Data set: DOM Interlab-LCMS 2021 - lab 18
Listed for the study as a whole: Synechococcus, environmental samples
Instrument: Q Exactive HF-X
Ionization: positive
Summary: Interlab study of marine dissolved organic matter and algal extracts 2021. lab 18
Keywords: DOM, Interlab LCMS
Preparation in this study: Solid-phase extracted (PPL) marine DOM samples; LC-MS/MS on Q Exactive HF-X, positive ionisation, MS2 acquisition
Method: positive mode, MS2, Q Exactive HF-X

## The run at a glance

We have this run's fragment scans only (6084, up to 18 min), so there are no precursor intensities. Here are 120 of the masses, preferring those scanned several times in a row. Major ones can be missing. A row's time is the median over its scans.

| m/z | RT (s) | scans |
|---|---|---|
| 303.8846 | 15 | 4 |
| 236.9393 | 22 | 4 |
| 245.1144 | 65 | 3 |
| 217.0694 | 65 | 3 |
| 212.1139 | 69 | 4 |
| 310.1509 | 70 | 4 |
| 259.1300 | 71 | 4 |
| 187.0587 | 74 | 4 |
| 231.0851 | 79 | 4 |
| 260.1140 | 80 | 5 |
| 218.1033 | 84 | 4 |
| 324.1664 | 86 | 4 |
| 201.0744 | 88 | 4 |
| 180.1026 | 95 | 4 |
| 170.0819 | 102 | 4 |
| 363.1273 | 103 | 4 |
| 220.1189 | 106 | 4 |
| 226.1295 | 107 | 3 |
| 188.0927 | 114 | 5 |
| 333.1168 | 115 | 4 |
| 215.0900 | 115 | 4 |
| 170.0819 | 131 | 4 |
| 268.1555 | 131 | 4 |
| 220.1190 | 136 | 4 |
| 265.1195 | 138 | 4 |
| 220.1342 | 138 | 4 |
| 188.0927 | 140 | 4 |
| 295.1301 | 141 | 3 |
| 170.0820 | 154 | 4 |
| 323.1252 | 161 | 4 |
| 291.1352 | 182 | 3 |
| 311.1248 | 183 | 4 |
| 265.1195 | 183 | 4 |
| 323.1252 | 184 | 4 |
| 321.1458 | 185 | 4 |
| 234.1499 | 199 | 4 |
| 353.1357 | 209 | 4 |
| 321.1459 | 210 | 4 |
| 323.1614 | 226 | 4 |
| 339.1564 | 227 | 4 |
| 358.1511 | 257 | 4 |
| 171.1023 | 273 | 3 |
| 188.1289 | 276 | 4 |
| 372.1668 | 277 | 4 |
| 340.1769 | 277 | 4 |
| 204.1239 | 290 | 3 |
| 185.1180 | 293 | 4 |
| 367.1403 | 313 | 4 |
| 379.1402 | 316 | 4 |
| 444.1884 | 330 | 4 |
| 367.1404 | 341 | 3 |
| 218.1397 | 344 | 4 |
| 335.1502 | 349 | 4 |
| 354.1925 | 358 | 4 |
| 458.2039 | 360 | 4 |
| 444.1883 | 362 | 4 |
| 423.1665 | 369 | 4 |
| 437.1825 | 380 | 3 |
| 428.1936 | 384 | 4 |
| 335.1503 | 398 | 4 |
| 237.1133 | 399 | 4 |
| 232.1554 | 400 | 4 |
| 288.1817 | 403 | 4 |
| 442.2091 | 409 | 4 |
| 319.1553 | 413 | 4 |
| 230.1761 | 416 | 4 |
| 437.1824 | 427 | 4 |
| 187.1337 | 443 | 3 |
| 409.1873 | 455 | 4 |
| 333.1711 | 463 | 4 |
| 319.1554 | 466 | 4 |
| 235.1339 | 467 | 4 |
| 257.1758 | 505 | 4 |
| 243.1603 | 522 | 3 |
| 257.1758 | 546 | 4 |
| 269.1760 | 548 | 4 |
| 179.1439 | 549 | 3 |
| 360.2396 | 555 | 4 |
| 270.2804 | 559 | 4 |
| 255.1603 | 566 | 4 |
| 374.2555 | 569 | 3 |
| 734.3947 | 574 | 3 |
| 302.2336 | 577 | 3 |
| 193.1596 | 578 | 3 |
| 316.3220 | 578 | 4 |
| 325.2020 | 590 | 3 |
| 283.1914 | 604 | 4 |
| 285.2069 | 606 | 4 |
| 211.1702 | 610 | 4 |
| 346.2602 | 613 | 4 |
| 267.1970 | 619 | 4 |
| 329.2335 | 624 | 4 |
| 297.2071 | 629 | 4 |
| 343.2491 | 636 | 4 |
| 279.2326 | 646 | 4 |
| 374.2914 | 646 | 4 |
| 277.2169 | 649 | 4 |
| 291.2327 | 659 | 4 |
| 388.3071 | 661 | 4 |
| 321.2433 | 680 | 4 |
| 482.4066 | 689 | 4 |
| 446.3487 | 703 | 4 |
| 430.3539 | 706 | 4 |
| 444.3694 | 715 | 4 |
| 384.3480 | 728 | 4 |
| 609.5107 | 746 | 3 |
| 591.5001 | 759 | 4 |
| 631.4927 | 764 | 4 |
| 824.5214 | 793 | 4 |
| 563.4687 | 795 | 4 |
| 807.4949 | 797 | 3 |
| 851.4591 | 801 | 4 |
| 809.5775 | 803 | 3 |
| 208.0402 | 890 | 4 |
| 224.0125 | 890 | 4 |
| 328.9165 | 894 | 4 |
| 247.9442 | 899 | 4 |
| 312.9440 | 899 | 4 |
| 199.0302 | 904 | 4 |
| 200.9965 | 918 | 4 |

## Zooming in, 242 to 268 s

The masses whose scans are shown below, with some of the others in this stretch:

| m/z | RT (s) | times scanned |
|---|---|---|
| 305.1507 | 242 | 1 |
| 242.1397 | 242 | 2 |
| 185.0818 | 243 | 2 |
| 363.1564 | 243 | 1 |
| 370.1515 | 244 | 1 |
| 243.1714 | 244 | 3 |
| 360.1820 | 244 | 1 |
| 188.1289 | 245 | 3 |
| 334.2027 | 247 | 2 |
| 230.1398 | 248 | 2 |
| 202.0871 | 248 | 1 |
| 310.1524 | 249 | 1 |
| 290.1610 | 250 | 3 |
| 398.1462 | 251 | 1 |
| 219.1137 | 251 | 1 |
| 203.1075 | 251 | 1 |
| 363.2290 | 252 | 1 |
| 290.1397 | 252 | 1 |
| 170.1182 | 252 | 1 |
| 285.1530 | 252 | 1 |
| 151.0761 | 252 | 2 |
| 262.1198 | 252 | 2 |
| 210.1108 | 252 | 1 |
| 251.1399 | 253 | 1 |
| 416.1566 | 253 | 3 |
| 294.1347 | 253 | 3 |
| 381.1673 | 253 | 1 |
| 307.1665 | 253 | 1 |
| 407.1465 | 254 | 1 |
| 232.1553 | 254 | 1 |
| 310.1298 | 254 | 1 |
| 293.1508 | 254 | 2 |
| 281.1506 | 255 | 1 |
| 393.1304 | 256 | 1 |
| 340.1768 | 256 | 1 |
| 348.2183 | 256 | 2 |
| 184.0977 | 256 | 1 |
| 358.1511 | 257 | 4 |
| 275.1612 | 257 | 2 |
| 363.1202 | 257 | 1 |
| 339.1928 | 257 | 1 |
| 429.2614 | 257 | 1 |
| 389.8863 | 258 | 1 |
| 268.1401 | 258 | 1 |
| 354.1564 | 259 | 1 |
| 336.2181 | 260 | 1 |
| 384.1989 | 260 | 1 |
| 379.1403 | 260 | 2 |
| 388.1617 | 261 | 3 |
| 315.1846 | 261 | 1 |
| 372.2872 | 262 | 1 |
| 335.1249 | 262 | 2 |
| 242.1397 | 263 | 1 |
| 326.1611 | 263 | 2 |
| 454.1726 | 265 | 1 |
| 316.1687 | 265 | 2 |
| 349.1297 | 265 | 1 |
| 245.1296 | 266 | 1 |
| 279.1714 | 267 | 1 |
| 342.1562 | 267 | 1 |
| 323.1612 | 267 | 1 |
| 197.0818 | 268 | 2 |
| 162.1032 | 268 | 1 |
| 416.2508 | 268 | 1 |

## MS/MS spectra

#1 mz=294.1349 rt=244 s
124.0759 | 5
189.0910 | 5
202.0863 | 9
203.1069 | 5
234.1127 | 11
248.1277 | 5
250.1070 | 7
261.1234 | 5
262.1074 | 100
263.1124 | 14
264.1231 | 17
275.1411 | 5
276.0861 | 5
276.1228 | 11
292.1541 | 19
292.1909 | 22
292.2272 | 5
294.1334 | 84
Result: Ion formula C15H20NO5+; adduct and structure open.
Peak formulas, by exact mass:
124.0759 C7H10NO+
189.0910 C12H13O2+
202.0863 C12H12NO2+ (C3H8O3 lost)
203.1069 C13H15O2+ (C2H5NO3 lost)
234.1127 C13H16NO3+ (C2H4O2 lost)
248.1277 C14H18NO3+ (CH2O2 lost)
250.1070 C13H16NO4+ (C2H4O lost)
262.1074 C14H16NO4+ (CH4O lost)
264.1231 C14H18NO4+ (CH2O lost)
276.1228 C15H18NO4+ (H2O lost)
294.1334 C15H20NO5+ precursor

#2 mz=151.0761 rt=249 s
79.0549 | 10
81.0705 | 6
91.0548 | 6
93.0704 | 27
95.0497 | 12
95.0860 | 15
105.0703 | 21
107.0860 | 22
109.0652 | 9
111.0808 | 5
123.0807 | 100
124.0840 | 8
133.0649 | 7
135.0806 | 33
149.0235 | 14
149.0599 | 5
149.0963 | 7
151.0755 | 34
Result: Ion formula C9H11O2+; adduct and structure open.
Peak formulas, by exact mass:
79.0549 C6H7+ (C3H4O2 lost)
81.0705 C6H9+ (C3H2O2 lost)
91.0548 C7H7+ (C2H4O2 lost)
93.0704 C7H9+ (C2H2O2 lost)
95.0497 C6H7O+ (C3H4O lost)
95.0860 C7H11+ (C2O2 lost)
105.0703 C8H9+ (CH2O2 lost)
107.0860 C8H11+ (CO2 lost)
109.0652 C7H9O+ (C2H2O lost)
123.0807 C8H11O+ (CO lost)
133.0649 C9H9O+ (H2O lost)
151.0755 C9H11O2+ precursor

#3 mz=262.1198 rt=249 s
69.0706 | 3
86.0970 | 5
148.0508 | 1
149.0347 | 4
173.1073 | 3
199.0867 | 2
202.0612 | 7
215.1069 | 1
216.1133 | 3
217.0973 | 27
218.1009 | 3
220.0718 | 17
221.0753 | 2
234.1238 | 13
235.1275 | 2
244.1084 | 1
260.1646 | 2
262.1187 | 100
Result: [M+H]+ of Imazapyr (C13H15N3O3); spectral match. CC(C)C1(C)N=C(c2ncccc2C(=O)O)NC1=O.
Peak formulas, by exact mass:
69.0706 C5H9+
86.0970 C5H12N+
148.0508 C7H6N3O+
149.0347 C7H5N2O2+
173.1073 C11H13N2+ (C2H3NO3 lost)
199.0867 C12H11N2O+ (CH5NO2 lost)
202.0612 C10H8N3O2+ (C3H8O lost)
216.1133 C12H14N3O+ (CH2O2 lost)
217.0973 C12H13N2O2+ (CH3NO lost)
220.0718 C10H10N3O3+ (C3H6 lost)
234.1238 C12H16N3O2+ (CO lost)
244.1084 C13H14N3O2+ (H2O lost)
262.1187 C13H16N3O3+ precursor

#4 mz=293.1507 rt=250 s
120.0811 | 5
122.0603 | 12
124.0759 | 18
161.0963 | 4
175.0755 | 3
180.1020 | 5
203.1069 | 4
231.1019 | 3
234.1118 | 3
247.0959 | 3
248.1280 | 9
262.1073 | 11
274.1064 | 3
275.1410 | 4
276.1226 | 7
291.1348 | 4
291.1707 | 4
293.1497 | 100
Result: Ion formula C15H21N2O4+; adduct and structure open.
Peak formulas, by exact mass:
120.0811 C8H10N+
122.0603 C7H8NO+
124.0759 C7H10NO+
161.0963 C11H13O+
175.0755 C11H11O2+
180.1020 C10H14NO2+
203.1069 C13H15O2+ (C2H6N2O2 lost)
231.1019 C14H15O3+ (CH6N2O lost)
248.1280 C14H18NO3+ (CH3NO lost)
262.1073 C14H16NO4+ (CH5N lost)
275.1410 C15H19N2O3+ (H2O lost)
276.1226 C15H18NO4+ (NH3 lost)
293.1497 C15H21N2O4+ precursor

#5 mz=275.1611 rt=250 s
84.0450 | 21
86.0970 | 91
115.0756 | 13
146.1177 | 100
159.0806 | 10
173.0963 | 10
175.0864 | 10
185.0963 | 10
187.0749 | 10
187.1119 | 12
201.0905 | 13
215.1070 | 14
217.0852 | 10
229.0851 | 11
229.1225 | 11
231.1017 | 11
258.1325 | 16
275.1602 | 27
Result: Likely formula C12H22N2O5 ([M+H]+, ion C12H23N2O5+). Class: Carboxylic acids and derivatives.
Peak formulas, by exact mass:
84.0450 C4H6NO+
86.0970 C5H12N+
115.0756 C6H11O2+
146.1177 C7H16NO2+
159.0806 C11H11O+
175.0864 C10H11N2O+
275.1602 C12H23N2O5+ precursor

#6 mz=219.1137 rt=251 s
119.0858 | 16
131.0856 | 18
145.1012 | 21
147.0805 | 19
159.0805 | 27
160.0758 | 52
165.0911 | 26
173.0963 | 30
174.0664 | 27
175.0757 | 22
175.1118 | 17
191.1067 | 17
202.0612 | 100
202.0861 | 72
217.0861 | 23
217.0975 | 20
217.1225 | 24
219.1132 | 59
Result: Best ion formula, uncertain: C12H15N2O2+. May be an in-source fragment.
Peak formulas, by exact mass:
119.0858 C9H11+
131.0856 C10H11+ (C2H4N2O2 lost)
145.1012 C11H13+ (CH2N2O2 lost)
147.0805 C10H11O+ (C2H4N2O lost)
159.0805 C11H11O+ (CH4N2O lost)
160.0758 C10H10NO+ (C2H5NO lost)
165.0911 C10H13O2+ (C2H2N2 lost)
175.0757 C11H11O2+ (CH4N2 lost)
202.0861 C12H12NO2+ (NH3 lost)
219.1132 C12H15N2O2+ precursor

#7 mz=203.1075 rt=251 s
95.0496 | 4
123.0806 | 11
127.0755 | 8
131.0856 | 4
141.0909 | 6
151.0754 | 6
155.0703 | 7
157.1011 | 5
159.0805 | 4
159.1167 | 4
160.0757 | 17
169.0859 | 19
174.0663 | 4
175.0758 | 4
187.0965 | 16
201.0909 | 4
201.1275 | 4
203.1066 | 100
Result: Best ion formula, uncertain: C13H15O2+. This spectrum alone may not be enough to confirm it.

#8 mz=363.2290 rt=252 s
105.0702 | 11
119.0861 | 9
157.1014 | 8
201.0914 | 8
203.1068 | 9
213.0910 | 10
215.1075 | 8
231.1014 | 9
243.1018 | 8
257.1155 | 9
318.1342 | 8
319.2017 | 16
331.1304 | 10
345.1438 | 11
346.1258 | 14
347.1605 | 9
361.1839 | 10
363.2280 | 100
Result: Best ion formula, uncertain: C20H31N2O4+.

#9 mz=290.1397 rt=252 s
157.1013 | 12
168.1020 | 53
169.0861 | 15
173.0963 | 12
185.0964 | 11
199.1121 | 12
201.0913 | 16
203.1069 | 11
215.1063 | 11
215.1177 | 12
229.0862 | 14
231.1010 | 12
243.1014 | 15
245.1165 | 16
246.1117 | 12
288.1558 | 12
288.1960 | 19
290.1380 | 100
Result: Ion formula C16H20NO4+; adduct and structure open.
Peak formulas, by exact mass:
157.1013 C12H13+
168.1020 C9H14NO2+
169.0861 C9H13O3+
173.0963 C12H13O+
185.0964 C13H13O+
199.1121 C14H15O+ (C2H5NO3 lost)
201.0913 C13H13O2+ (C3H7NO2 lost)
203.1069 C13H15O2+ (C3H5NO2 lost)
215.1063 C14H15O2+ (C2H5NO2 lost)
229.0862 C14H13O3+ (C2H7NO lost)
243.1014 C15H15O3+ (CH5NO lost)
290.1380 C16H20NO4+ precursor

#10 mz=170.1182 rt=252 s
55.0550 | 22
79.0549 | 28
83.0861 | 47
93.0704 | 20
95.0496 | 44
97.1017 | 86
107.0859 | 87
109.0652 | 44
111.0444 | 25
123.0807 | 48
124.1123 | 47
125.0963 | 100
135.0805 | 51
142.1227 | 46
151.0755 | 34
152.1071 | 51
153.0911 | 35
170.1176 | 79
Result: Ion formula C9H16NO2+; adduct and structure open.
Peak formulas, by exact mass:
55.0550 C4H7+
79.0549 C6H7+ (C3H9NO2 lost)
83.0861 C6H11+ (C3H5NO2 lost)
93.0704 C7H9+ (C2H7NO2 lost)
95.0496 C6H7O+ (C3H9NO lost)
97.1017 C7H13+ (C2H3NO2 lost)
107.0859 C8H11+ (CH5NO2 lost)
109.0652 C7H9O+ (C2H7NO lost)
111.0444 C6H7O2+ (C3H9N lost)
123.0807 C8H11O+ (CH5NO lost)
124.1123 C8H14N+ (CH2O2 lost)
125.0963 C8H13O+ (CH3NO lost)
135.0805 C9H11O+ (H2O + NH3 lost)
142.1227 C8H16NO+ (CO lost)
152.1071 C9H14NO+ (H2O lost)
153.0911 C9H13O2+ (NH3 lost)
170.1176 C9H16NO2+ precursor

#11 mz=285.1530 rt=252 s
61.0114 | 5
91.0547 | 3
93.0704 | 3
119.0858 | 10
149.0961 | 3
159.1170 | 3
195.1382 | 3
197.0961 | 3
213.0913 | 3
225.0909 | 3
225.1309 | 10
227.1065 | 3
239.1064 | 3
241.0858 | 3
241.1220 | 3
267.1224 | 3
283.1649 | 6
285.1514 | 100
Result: Best ion formula, uncertain: C15H25O3S+.
Peak formulas, by exact mass:
61.0114 C2H5S+
91.0547 C7H7+
93.0704 C7H9+
119.0858 C9H11+
149.0961 C10H13O+
159.1170 C12H15+
195.1382 C12H19O2+ (C3H6OS lost)
225.1309 C13H21OS+ (C2H4O2 lost)
285.1514 C15H25O3S+ precursor

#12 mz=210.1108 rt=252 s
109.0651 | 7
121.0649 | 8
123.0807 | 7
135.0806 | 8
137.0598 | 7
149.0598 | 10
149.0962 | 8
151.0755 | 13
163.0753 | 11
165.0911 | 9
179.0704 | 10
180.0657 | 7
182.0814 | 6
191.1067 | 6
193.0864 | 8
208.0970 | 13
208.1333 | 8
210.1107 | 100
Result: Ion formula C9H17NNaO3+; adduct and structure open. Another ion of the same compound would help confirm this.

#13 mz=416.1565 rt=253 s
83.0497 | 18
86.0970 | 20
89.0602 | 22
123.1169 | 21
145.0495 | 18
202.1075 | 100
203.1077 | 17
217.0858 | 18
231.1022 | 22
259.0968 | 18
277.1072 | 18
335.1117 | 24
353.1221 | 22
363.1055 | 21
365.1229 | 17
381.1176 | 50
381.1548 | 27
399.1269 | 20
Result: Best ion formula, uncertain: C18H26NO10+. This scan alone may not settle the call.
Peak formulas, by exact mass:
83.0497 C5H7O+
86.0970 C5H12N+
89.0602 C4H9O2+
123.1169 C9H15+
145.0495 C6H9O4+
202.1075 C9H16NO4+
203.1077 C13H15O2+
217.0858 C13H13O3+
231.1022 C14H15O3+
259.0968 C15H15O4+
277.1072 C15H17O5+
381.1176 C18H21O9+ (H2O + NH3 lost)

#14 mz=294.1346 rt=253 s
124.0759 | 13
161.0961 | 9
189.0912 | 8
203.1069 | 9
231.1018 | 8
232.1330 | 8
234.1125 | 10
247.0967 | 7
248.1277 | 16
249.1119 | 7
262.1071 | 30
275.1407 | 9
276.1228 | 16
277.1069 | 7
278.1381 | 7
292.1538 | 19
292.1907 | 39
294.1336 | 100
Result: Ion formula C15H20NO5+; adduct and structure open.
Peak formulas, by exact mass:
124.0759 C7H10NO+
161.0961 C11H13O+
189.0912 C12H13O2+
203.1069 C13H15O2+ (C2H5NO3 lost)
231.1018 C14H15O3+ (CH5NO2 lost)
232.1330 C14H18NO2+ (CH2O3 lost)
234.1125 C13H16NO3+ (C2H4O2 lost)
247.0967 C14H15O4+ (CH5NO lost)
248.1277 C14H18NO3+ (CH2O2 lost)
249.1119 C14H17O4+ (CH3NO lost)
262.1071 C14H16NO4+ (CH4O lost)
276.1228 C15H18NO4+ (H2O lost)
277.1069 C15H17O5+ (NH3 lost)
294.1336 C15H20NO5+ precursor

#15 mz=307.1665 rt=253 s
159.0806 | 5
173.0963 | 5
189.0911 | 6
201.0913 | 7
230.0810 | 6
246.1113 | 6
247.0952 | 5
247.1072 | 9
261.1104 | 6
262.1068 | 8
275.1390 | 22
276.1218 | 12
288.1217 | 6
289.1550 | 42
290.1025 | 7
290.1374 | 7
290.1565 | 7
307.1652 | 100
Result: Best ion formula, uncertain: C16H23N2O4+.
Peak formulas, by exact mass:
159.0806 C11H11O+
173.0963 C12H13O+
189.0911 C12H13O2+
201.0913 C13H13O2+
230.0810 C13H12NO3+
247.1072 C13H15N2O3+ (C3H8O lost)
262.1068 C14H16NO4+ (C2H7N lost)
275.1390 C15H19N2O3+ (CH4O lost)
289.1550 C16H21N2O3+ (H2O lost)
307.1652 C16H23N2O4+ precursor

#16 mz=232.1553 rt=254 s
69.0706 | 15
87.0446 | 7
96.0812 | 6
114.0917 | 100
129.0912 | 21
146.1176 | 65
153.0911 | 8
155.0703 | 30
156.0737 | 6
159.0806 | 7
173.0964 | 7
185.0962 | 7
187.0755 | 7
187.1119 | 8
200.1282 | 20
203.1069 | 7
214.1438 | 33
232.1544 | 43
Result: Ion formula C11H22NO4+; adduct and structure open.
Peak formulas, by exact mass:
69.0706 C5H9+
87.0446 C4H7O2+
96.0812 C6H10N+
114.0917 C6H12NO+
129.0912 C7H13O2+
146.1176 C7H16NO2+ (C4H6O2 lost)
153.0911 C9H13O2+
155.0703 C8H11O3+
200.1282 C10H18NO3+ (CH4O lost)
214.1438 C11H20NO3+ (H2O lost)
232.1544 C11H22NO4+ precursor

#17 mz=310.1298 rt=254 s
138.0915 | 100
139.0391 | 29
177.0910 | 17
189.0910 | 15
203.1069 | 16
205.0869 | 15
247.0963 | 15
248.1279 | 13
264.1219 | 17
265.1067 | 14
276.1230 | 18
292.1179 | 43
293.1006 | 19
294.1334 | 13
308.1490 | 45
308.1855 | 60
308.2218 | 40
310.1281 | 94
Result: Ion formula C15H20NO6+; adduct and structure open.
Peak formulas, by exact mass:
138.0915 C8H12NO+
139.0391 C7H7O3+
177.0910 C11H13O2+
189.0910 C12H13O2+
203.1069 C13H15O2+
205.0869 C12H13O3+
247.0963 C14H15O4+ (CH5NO2 lost)
248.1279 C14H18NO3+ (CH2O3 lost)
265.1067 C14H17O5+ (CH3NO lost)
292.1179 C15H18NO5+ (H2O lost)
310.1281 C15H20NO6+ precursor

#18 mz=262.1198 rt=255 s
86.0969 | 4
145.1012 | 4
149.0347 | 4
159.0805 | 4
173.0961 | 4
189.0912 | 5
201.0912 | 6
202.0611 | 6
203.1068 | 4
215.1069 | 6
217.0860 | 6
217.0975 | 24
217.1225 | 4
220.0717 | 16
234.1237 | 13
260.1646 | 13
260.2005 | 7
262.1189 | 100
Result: Imazapyr, CC(C)C1(C)NC(c2ncccc2C(=O)O)=NC1=O or a close isomer (C13H15N3O3, [M+H]+).
Peak formulas, by exact mass:
86.0969 C5H12N+
145.1012 C11H13+
149.0347 C7H5N2O2+
159.0805 C11H11O+
173.0961 C12H13O+ (CH3N3O2 lost)
189.0912 C12H13O2+ (CH3N3O lost)
202.0611 C10H8N3O2+ (C3H8O lost)
215.1069 C12H13N3O+•
217.0975 C12H13N2O2+ (CH3NO lost)
217.1225 C12H15N3O+•
220.0717 C10H10N3O3+ (C3H6 lost)
234.1237 C12H16N3O2+ (CO lost)
262.1189 C13H16N3O3+ precursor

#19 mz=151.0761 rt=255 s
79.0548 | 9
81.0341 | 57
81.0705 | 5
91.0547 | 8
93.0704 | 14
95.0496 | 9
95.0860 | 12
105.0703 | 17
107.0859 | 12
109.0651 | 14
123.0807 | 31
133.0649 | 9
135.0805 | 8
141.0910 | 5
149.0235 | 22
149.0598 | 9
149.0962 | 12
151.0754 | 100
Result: Ion formula C9H11O2+; adduct and structure open.
Peak formulas, by exact mass:
79.0548 C6H7+ (C3H4O2 lost)
81.0341 C5H5O+ (C4H6O lost)
81.0705 C6H9+ (C3H2O2 lost)
91.0547 C7H7+ (C2H4O2 lost)
93.0704 C7H9+ (C2H2O2 lost)
95.0496 C6H7O+ (C3H4O lost)
95.0860 C7H11+ (C2O2 lost)
105.0703 C8H9+ (CH2O2 lost)
107.0859 C8H11+ (CO2 lost)
109.0651 C7H9O+ (C2H2O lost)
123.0807 C8H11O+ (CO lost)
133.0649 C9H9O+ (H2O lost)
151.0754 C9H11O2+ precursor

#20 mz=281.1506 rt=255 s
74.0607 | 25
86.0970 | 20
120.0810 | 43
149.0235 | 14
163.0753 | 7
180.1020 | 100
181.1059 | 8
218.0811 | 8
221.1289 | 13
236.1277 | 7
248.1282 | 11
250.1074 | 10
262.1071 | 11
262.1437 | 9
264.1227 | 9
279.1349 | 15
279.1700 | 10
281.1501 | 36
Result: Likely formula C14H20N2O4 ([M+H]+, ion C14H21N2O4+). Class: Carboxylic acids and derivatives.
Candidates for C14H20N2O4 [M+H]+, with the chance of each:
11% COC(=O)C(Cc1ccccc1)NC(=O)C(N)C(C)O (in silico)
4% COCC(N)C(=O)NC(Cc1ccccc1)C(=O)OC
85% none of these
Peak formulas, by exact mass:
74.0607 C3H8NO+
86.0970 C5H12N+
120.0810 C8H10N+
149.0235 C8H5O3+
163.0753 C10H11O2+
180.1020 C10H14NO2+
218.0811 C12H12NO3+
221.1289 C12H17N2O2+ (C2H4O2 lost)
236.1277 C13H18NO3+ (CH3NO lost)
250.1074 C13H16NO4+ (CH5N lost)
264.1227 C14H18NO4+ (NH3 lost)
281.1501 C14H21N2O4+ precursor

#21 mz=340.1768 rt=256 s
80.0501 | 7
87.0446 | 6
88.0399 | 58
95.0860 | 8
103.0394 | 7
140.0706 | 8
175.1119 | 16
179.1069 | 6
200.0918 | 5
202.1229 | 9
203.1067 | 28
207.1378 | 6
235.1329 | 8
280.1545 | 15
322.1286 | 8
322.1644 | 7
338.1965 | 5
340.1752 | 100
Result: Likely formula C17H25NO6 ([M+H]+, ion C17H26NO6+).
Peak formulas, by exact mass:
80.0501 C5H6N+
87.0446 C4H7O2+
88.0399 C3H6NO2+
95.0860 C7H11+
103.0394 C4H7O3+
140.0706 C7H10NO2+
175.1119 C12H15O+
179.1069 C11H15O2+
200.0918 C9H14NO4+
202.1229 C13H16NO+
203.1067 C13H15O2+
207.1378 C13H19O2+
235.1329 C14H19O3+
280.1545 C15H22NO4+ (C2H4O2 lost)
322.1644 C17H24NO5+ (H2O lost)
340.1752 C17H26NO6+ precursor

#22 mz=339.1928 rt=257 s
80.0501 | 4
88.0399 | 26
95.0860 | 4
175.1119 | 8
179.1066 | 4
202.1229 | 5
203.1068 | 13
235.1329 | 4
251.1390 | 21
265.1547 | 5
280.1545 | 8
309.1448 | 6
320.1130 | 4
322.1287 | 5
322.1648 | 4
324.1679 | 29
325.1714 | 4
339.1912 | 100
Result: Best formula C17H26N2O5 as [M+H]+; not identified further.
Peak formulas, by exact mass:
80.0501 C5H6N+
88.0399 C3H6NO2+
95.0860 C7H11+
175.1119 C12H15O+
179.1066 C11H15O2+
202.1229 C13H16NO+
203.1068 C13H15O2+
235.1329 C14H19O3+
251.1390 C13H19N2O3+ (C4H8O2 lost)
265.1547 C14H21N2O3+ (C3H6O2 lost)
280.1545 C15H22NO4+ (C2H5NO lost)
309.1448 C15H21N2O5+ (C2H6 lost)
322.1648 C17H24NO5+ (NH3 lost)
324.1679 C16H24N2O5+•
339.1912 C17H27N2O5+ precursor

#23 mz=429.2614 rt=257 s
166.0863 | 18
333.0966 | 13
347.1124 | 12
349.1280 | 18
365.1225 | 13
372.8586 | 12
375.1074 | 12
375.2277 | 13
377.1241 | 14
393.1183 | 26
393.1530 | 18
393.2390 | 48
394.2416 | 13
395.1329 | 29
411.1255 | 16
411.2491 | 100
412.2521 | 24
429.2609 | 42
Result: Best ion formula, uncertain: C21H37N2O7+.

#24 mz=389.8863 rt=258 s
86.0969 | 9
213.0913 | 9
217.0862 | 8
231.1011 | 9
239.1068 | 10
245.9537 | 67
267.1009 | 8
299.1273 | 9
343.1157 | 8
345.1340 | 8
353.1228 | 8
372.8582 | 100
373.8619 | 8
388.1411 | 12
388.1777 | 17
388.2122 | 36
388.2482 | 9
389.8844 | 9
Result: Losses from the precursor: NH3 to 372.8582. Low-mass fragments fit 86.0969 C5H12N+. No confident formula. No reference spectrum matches.

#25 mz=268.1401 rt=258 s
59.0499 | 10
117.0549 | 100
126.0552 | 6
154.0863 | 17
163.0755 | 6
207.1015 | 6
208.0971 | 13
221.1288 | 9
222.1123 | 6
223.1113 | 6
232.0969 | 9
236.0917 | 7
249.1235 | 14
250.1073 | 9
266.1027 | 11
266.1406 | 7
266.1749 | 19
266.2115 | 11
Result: Low-mass fragments fit 117.0549 C5H9O3+, 59.0499 C3H7O+. Ranked ion formulas (unconfirmed): C10H22NO7+, score 0.15. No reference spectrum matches.

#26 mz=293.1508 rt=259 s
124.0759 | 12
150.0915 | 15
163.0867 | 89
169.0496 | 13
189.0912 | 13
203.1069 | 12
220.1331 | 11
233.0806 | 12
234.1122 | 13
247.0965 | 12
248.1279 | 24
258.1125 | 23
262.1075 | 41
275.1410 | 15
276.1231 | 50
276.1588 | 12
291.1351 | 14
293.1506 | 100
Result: Likely formula C15H17NO4 ([M+NH4]+, ion C15H21N2O4+).
Peak formulas, by exact mass:
124.0759 C7H10NO+
150.0915 C9H12NO+
163.0867 C9H11N2O+
169.0496 C8H9O4+
189.0912 C12H13O2+
203.1069 C13H15O2+ (C2H6N2O2 lost)
220.1331 C13H18NO2+ (C2H3NO2 lost)
233.0806 C13H13O4+ (C2H8N2 lost)
234.1122 C13H16NO3+ (C2H5NO lost)
247.0965 C14H15O4+ (CH6N2 lost)
248.1279 C14H18NO3+ (CH3NO lost)
258.1125 C15H16NO3+ (H2O + NH3 lost)
262.1075 C14H16NO4+ (CH5N lost)
275.1410 C15H19N2O3+ (H2O lost)
276.1231 C15H18NO4+ (NH3 lost)
293.1506 C15H21N2O4+ precursor

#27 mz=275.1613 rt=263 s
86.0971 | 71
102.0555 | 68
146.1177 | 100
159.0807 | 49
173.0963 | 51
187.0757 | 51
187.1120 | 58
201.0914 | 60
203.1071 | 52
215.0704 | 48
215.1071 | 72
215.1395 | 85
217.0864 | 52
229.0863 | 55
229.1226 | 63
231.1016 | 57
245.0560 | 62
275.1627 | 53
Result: Best ion formula, uncertain: C12H23N2O5+.

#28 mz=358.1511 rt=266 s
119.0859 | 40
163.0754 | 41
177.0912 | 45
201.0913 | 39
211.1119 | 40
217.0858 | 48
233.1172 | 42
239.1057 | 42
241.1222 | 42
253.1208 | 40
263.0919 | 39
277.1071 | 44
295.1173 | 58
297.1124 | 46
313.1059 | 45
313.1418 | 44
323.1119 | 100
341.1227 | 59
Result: Best ion formula, uncertain: C16H24NO8+.
Peak formulas, by exact mass:
119.0859 C9H11+
163.0754 C10H11O2+
177.0912 C11H13O2+
201.0913 C13H13O2+
211.1119 C15H15O+
217.0858 C13H13O3+
233.1172 C14H17O3+
263.0919 C14H15O5+
277.1071 C15H17O5+
295.1173 C15H19O6+ (CH5NO2 lost)
323.1119 C16H19O7+ (H2O + NH3 lost)
341.1227 C16H21O8+ (NH3 lost)

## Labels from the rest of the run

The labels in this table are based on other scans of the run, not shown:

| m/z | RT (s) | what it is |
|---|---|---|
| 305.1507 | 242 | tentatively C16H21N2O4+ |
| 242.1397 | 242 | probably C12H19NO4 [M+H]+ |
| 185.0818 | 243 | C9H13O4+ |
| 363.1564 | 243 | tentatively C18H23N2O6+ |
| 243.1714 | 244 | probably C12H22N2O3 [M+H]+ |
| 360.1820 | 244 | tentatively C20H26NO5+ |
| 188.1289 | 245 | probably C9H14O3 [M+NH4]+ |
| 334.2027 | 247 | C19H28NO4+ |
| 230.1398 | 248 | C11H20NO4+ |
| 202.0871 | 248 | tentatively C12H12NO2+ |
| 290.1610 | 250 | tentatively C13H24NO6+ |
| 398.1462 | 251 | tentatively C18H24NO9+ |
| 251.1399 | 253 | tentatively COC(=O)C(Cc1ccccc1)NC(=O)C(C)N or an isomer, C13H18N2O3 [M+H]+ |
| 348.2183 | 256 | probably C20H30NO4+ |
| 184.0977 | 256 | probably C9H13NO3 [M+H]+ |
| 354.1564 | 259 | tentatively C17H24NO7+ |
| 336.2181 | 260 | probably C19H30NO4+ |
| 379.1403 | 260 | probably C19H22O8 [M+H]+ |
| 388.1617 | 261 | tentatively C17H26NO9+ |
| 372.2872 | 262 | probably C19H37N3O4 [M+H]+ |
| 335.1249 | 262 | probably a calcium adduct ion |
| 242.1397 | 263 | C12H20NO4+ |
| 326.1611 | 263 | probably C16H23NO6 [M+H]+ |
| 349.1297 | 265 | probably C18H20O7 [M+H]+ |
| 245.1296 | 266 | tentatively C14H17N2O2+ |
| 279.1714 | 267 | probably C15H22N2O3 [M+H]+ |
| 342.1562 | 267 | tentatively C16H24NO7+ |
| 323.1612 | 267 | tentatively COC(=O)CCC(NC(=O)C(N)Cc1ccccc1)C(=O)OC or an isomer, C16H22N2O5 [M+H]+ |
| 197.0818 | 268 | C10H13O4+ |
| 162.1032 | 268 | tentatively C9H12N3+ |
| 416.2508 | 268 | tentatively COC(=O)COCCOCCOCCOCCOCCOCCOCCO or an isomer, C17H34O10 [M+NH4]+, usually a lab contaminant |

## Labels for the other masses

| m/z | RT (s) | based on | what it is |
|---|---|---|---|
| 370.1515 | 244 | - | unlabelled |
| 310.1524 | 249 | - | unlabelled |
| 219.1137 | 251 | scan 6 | tentatively C12H15N2O2+ |
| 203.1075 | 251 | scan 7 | tentatively C13H15O2+ |
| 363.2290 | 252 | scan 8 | tentatively C20H31N2O4+ |
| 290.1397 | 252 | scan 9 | C16H20NO4+ |
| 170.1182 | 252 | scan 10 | C9H16NO2+ |
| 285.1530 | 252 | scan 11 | tentatively C15H25O3S+ |
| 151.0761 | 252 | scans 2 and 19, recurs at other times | C9H11O2+ (perhaps background, or a peak's tail) |
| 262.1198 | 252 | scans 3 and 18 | putatively Imazapyr, C13H15N3O3 [M+H]+ |
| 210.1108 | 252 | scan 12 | probably C9H17NNaO3+ |
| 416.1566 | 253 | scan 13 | tentatively C18H26NO10+ |
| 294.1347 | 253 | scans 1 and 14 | C15H20NO5+ |
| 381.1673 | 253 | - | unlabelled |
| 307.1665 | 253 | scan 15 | tentatively C16H23N2O4+ |
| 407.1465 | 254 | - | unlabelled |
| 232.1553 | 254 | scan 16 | C11H22NO4+ |
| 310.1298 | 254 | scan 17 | C15H20NO6+ |
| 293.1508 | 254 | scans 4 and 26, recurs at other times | probably C15H17NO4 [M+NH4]+ (perhaps background, or a peak's tail) |
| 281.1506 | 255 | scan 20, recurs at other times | probably C14H20N2O4 [M+H]+ (perhaps background, or a peak's tail) |
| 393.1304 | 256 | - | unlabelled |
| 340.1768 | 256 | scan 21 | probably C17H25NO6 [M+H]+ |
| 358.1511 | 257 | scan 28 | tentatively C16H24NO8+ |
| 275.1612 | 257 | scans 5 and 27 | probably C12H22N2O5 [M+H]+ |
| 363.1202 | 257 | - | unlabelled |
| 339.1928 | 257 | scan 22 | probably C17H26N2O5 [M+H]+ |
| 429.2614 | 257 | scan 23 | tentatively C21H37N2O7+ |
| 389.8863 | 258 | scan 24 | unlabelled |
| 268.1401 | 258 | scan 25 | unlabelled |
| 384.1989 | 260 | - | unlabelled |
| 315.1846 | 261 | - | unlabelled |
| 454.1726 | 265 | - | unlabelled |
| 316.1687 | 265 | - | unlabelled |